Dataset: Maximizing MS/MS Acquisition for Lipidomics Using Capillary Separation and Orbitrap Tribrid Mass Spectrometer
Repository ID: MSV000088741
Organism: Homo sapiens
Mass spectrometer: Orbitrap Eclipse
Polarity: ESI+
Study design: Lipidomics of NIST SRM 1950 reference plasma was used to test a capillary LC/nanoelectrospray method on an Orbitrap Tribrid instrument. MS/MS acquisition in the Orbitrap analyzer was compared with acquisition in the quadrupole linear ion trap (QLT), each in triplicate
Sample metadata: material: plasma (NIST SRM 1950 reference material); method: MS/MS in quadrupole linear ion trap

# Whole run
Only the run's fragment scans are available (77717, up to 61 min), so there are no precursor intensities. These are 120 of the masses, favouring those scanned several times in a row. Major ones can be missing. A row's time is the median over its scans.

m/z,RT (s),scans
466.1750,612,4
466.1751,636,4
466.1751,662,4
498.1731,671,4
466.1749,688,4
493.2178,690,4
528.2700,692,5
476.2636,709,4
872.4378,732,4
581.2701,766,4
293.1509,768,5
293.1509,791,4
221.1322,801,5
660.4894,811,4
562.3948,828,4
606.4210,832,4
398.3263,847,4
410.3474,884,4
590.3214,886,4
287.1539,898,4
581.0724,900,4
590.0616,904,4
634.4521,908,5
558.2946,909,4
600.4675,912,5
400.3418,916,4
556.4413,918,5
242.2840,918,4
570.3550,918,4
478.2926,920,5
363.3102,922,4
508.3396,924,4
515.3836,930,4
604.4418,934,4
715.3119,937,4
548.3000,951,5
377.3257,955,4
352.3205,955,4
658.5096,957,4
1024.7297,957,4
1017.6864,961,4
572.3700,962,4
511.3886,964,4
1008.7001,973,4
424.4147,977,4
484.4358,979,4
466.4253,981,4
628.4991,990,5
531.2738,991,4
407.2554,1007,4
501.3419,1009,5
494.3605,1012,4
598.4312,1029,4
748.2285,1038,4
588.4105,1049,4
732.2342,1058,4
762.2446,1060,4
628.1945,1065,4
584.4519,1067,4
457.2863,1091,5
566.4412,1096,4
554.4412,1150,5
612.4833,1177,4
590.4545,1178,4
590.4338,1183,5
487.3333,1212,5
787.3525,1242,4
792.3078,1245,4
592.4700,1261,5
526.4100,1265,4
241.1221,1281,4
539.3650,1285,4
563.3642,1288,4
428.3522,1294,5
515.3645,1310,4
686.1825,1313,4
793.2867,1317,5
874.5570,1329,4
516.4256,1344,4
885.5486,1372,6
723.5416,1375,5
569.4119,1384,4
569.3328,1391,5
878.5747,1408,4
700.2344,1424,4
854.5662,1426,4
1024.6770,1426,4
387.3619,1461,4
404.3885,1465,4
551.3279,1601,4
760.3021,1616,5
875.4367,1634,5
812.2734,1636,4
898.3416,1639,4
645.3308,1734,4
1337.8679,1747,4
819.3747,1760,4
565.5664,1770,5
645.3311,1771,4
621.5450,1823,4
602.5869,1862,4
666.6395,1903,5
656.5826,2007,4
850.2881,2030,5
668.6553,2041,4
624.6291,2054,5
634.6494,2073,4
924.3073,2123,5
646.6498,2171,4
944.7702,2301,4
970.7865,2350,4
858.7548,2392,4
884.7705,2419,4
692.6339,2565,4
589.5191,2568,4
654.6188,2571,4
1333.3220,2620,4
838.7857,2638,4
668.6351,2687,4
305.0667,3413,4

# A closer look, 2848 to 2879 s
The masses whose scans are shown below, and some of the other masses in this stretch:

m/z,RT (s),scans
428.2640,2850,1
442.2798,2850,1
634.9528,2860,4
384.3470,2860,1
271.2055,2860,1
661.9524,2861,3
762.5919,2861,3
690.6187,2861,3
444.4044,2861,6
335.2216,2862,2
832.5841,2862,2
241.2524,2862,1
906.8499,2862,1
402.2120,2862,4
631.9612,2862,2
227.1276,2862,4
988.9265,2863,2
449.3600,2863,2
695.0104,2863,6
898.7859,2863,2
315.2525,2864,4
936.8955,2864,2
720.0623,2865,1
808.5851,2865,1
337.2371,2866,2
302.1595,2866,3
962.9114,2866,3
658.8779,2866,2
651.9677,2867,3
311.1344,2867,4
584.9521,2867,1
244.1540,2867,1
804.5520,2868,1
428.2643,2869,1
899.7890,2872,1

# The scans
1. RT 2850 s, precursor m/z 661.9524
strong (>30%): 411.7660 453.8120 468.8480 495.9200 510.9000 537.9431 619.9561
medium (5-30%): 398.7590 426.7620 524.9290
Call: Likely inorganic or metal-containing ion. Estimated probability 0.65.

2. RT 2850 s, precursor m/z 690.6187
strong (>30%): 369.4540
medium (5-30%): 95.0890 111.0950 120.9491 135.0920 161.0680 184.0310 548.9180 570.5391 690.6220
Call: Tentative composition C47H80NO2+. This scan alone may not settle the call. Some main peaks are unassigned, so the spectrum may be mixed.

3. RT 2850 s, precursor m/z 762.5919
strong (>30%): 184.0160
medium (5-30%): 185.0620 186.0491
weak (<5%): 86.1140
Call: Likely the lipid PC 34:1 (C42H82NO8P, [M+H]+). What was isolated is the M+2 isotope of that ion. Estimated probability 0.77.

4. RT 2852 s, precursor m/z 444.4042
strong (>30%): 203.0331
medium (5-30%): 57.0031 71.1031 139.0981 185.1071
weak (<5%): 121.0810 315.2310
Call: The ion is C26H54NO4+. This scan alone may not settle the call.

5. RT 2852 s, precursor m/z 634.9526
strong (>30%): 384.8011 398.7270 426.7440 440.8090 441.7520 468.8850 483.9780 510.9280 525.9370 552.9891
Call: Likely inorganic or metal-containing ion. Estimated probability 0.65.

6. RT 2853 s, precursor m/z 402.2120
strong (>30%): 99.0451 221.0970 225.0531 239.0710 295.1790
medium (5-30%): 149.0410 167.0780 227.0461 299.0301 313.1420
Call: Likely siloxane background ion. This scan alone may not settle the call. Estimated probability 0.93.

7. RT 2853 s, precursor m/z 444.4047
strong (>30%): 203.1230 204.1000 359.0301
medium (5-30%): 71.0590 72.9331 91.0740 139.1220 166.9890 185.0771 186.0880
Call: Tentative composition C26H54NO4+. Some main peaks are unassigned, so the spectrum may be mixed.

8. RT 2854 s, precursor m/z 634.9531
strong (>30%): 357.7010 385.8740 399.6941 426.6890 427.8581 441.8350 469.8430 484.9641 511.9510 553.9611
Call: Likely inorganic or metal-containing ion. Estimated probability 0.65.

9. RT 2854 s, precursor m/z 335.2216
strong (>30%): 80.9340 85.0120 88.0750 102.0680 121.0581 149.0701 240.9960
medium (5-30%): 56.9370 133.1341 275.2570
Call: Tentative composition C20H31O4+. This scan alone may not settle the call.

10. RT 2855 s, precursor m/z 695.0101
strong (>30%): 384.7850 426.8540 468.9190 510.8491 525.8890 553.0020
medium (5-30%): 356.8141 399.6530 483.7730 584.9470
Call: Likely inorganic or metal-containing ion. Estimated probability 0.65.

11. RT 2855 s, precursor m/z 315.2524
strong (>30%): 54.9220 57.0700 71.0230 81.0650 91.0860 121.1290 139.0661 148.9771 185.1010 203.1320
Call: No formula scored well. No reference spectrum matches.

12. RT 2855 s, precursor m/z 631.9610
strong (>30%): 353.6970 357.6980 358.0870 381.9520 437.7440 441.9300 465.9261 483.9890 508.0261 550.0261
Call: Likely inorganic or metal-containing ion. Estimated probability 0.65.

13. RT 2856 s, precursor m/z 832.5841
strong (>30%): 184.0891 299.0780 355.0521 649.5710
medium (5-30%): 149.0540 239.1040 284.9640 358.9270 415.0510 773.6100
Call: Tentative composition C48H83NO8P+. This scan alone may not settle the call.

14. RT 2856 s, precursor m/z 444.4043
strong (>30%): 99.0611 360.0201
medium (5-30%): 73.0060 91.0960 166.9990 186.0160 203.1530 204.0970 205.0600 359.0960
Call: The ion is C26H54NO4+. This scan alone may not settle the call. Some main peaks are unassigned, so the spectrum may be mixed.

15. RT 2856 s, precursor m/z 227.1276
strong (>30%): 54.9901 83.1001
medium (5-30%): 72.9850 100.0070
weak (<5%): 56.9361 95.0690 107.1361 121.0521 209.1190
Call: The ion is C12H19O4+. This scan alone may not settle the call. Some main peaks are unassigned, so the spectrum may be mixed.

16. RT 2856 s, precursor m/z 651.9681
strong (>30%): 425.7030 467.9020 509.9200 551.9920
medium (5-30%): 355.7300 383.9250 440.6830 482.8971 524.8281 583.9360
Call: Likely inorganic or metal-containing ion. Estimated probability 0.65.

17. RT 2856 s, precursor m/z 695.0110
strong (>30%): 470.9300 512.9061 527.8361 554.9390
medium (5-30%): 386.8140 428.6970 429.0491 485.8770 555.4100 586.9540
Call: Likely inorganic or metal-containing ion. Estimated probability 0.65.

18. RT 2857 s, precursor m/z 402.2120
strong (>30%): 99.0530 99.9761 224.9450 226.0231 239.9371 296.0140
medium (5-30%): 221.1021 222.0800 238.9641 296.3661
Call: Likely siloxane background ion. This scan alone may not settle the call. Estimated probability 0.93.

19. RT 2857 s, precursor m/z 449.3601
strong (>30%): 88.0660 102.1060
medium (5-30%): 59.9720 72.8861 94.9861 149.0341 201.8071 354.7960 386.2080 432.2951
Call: The ion is C26H50NaO4+. Another ion of the same compound would help confirm this. Some main peaks are unassigned, so the spectrum may be mixed.

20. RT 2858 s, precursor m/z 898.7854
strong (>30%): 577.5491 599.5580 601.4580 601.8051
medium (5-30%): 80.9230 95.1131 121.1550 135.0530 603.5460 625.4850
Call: Tentative composition C57H104NO6+. Some main peaks are unassigned, so the spectrum may be mixed.

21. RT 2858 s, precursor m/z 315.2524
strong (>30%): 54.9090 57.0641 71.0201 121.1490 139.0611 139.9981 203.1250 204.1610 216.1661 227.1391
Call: No formula scored well. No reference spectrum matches.

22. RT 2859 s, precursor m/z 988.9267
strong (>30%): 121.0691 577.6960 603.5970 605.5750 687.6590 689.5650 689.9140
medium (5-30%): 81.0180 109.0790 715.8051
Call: Tentative composition C63H122NO6+.

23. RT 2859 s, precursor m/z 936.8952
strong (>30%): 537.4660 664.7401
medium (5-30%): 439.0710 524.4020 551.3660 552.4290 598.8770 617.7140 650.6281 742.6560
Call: Tentative composition C59H118NO6+. Some main peaks are unassigned, so the spectrum may be mixed.

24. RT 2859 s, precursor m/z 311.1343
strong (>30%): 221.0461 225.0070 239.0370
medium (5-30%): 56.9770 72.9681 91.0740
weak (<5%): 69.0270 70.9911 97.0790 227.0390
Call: Likely siloxane background ion. This scan alone may not settle the call. Estimated probability 0.93.

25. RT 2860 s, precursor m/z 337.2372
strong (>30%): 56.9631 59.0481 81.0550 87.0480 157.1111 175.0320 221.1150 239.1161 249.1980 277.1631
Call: Tentative composition C20H33O4+. Some main peaks are unassigned, so the spectrum may be mixed.

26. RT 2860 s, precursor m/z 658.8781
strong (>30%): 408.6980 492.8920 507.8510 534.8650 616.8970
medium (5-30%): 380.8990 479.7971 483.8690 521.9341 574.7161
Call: Likely inorganic or metal-containing ion. Estimated probability 0.65.

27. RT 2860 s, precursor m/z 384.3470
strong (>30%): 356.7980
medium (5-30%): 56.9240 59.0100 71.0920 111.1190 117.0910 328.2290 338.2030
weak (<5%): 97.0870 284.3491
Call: Tentative composition C23H46NO3+. Some main peaks are unassigned, so the spectrum may be mixed.

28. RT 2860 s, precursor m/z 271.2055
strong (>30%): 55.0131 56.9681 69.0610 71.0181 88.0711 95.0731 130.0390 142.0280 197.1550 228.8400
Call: No formula scored well. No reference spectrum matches.

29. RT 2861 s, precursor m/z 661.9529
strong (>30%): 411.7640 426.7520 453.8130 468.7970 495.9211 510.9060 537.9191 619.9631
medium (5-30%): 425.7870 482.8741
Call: Likely inorganic or metal-containing ion. Estimated probability 0.65.

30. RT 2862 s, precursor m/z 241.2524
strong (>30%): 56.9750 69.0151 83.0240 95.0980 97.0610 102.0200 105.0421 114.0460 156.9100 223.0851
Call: No formula scored well. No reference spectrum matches.

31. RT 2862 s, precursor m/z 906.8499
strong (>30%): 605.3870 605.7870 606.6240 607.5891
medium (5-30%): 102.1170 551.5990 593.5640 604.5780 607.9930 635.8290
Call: Tentative composition C57H112NO6+.

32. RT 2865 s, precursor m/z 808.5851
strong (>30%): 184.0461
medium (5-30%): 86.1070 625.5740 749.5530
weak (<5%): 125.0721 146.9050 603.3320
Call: Tentative composition C46H83NO8P+.

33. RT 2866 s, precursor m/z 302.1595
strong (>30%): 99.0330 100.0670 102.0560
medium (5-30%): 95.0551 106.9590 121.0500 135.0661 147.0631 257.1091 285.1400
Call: The ion is C14H24NO6+. This scan alone may not settle the call. Some main peaks are unassigned, so the spectrum may be mixed.

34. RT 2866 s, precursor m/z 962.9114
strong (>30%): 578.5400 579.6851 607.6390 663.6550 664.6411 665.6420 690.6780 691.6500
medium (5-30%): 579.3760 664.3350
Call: Tentative composition C61H120NO6+.

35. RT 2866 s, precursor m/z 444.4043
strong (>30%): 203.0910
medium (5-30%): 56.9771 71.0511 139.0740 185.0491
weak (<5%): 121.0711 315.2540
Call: The ion is C26H54NO4+. This scan alone may not settle the call. Some main peaks are unassigned, so the spectrum may be mixed.

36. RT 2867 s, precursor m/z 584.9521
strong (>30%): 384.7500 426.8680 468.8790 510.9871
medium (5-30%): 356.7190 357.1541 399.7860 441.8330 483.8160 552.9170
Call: Likely inorganic or metal-containing ion. Estimated probability 0.65.

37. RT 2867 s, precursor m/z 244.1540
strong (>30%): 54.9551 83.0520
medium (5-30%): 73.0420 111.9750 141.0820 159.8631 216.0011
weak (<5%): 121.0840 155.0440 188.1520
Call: The ion is C12H22NO4+. This scan alone may not settle the call. Some main peaks are unassigned, so the spectrum may be mixed.

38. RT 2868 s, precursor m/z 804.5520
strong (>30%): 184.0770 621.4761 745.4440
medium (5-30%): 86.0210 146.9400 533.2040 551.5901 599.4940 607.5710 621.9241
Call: Tentative composition C44H80NNaO8P+.

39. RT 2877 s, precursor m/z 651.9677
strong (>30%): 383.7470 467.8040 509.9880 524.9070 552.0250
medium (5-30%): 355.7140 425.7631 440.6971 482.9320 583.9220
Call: Likely inorganic or metal-containing ion. Estimated probability 0.65.

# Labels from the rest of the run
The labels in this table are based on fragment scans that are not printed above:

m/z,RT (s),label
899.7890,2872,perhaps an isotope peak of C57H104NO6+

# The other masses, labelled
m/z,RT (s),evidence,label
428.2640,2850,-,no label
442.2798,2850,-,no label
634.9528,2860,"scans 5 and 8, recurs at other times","probably an inorganic or metal-containing ion (perhaps background, or a peak's tail)"
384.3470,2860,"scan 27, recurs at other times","tentatively C23H46NO3+ (the spectrum may be mixed) (perhaps background, or a peak's tail)"
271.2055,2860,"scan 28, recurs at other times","no label (perhaps background, or a peak's tail)"
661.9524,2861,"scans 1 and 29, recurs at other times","probably an inorganic or metal-containing ion (perhaps background, or a peak's tail)"
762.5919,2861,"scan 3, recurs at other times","perhaps an isotope peak of C42H83NO8P+ (perhaps background, or a peak's tail)"
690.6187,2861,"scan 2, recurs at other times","tentatively C47H80NO2+ (the spectrum may be mixed) (perhaps background, or a peak's tail)"
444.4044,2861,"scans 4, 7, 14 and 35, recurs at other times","probably C26H54NO4+ (perhaps background, or a peak's tail)"
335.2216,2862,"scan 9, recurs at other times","tentatively C20H31O4+ (perhaps background, or a peak's tail)"
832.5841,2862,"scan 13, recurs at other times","tentatively C48H83NO8P+ (perhaps background, or a peak's tail)"
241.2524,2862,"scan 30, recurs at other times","no label (perhaps background, or a peak's tail)"
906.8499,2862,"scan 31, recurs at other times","tentatively C57H112NO6+ (perhaps background, or a peak's tail)"
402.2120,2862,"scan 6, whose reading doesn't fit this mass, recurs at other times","no label (perhaps background, or a peak's tail)"
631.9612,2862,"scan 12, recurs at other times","probably an inorganic or metal-containing ion (perhaps background, or a peak's tail)"
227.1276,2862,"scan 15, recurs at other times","probably C12H19O4+ (the spectrum may be mixed) (perhaps background, or a peak's tail)"
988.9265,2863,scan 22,tentatively C63H122NO6+
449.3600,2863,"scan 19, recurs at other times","probably C26H50NaO4+ (the spectrum may be mixed) (perhaps background, or a peak's tail)"
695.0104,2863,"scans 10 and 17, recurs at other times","probably an inorganic or metal-containing ion (perhaps background, or a peak's tail)"
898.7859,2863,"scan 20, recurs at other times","tentatively C57H104NO6+ (the spectrum may be mixed) (perhaps background, or a peak's tail)"
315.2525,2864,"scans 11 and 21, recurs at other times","no label (perhaps background, or a peak's tail)"
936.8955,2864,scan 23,tentatively C59H118NO6+ (the spectrum may be mixed)
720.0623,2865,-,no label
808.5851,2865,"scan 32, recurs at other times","tentatively C46H83NO8P+ (perhaps background, or a peak's tail)"
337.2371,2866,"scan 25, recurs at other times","tentatively C20H33O4+ (the spectrum may be mixed) (perhaps background, or a peak's tail)"
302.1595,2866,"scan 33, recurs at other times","probably C14H24NO6+ (the spectrum may be mixed) (perhaps background, or a peak's tail)"
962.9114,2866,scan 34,tentatively C61H120NO6+
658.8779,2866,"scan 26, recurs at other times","probably an inorganic or metal-containing ion (perhaps background, or a peak's tail)"
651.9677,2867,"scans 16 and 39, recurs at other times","probably an inorganic or metal-containing ion (perhaps background, or a peak's tail)"
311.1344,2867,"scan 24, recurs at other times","probably a siloxane background ion (perhaps background, or a peak's tail)"
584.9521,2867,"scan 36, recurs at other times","probably an inorganic or metal-containing ion (perhaps background, or a peak's tail)"
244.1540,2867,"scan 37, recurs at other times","probably C12H22NO4+ (the spectrum may be mixed) (perhaps background, or a peak's tail)"
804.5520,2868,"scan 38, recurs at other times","tentatively C44H80NNaO8P+ (perhaps background, or a peak's tail)"
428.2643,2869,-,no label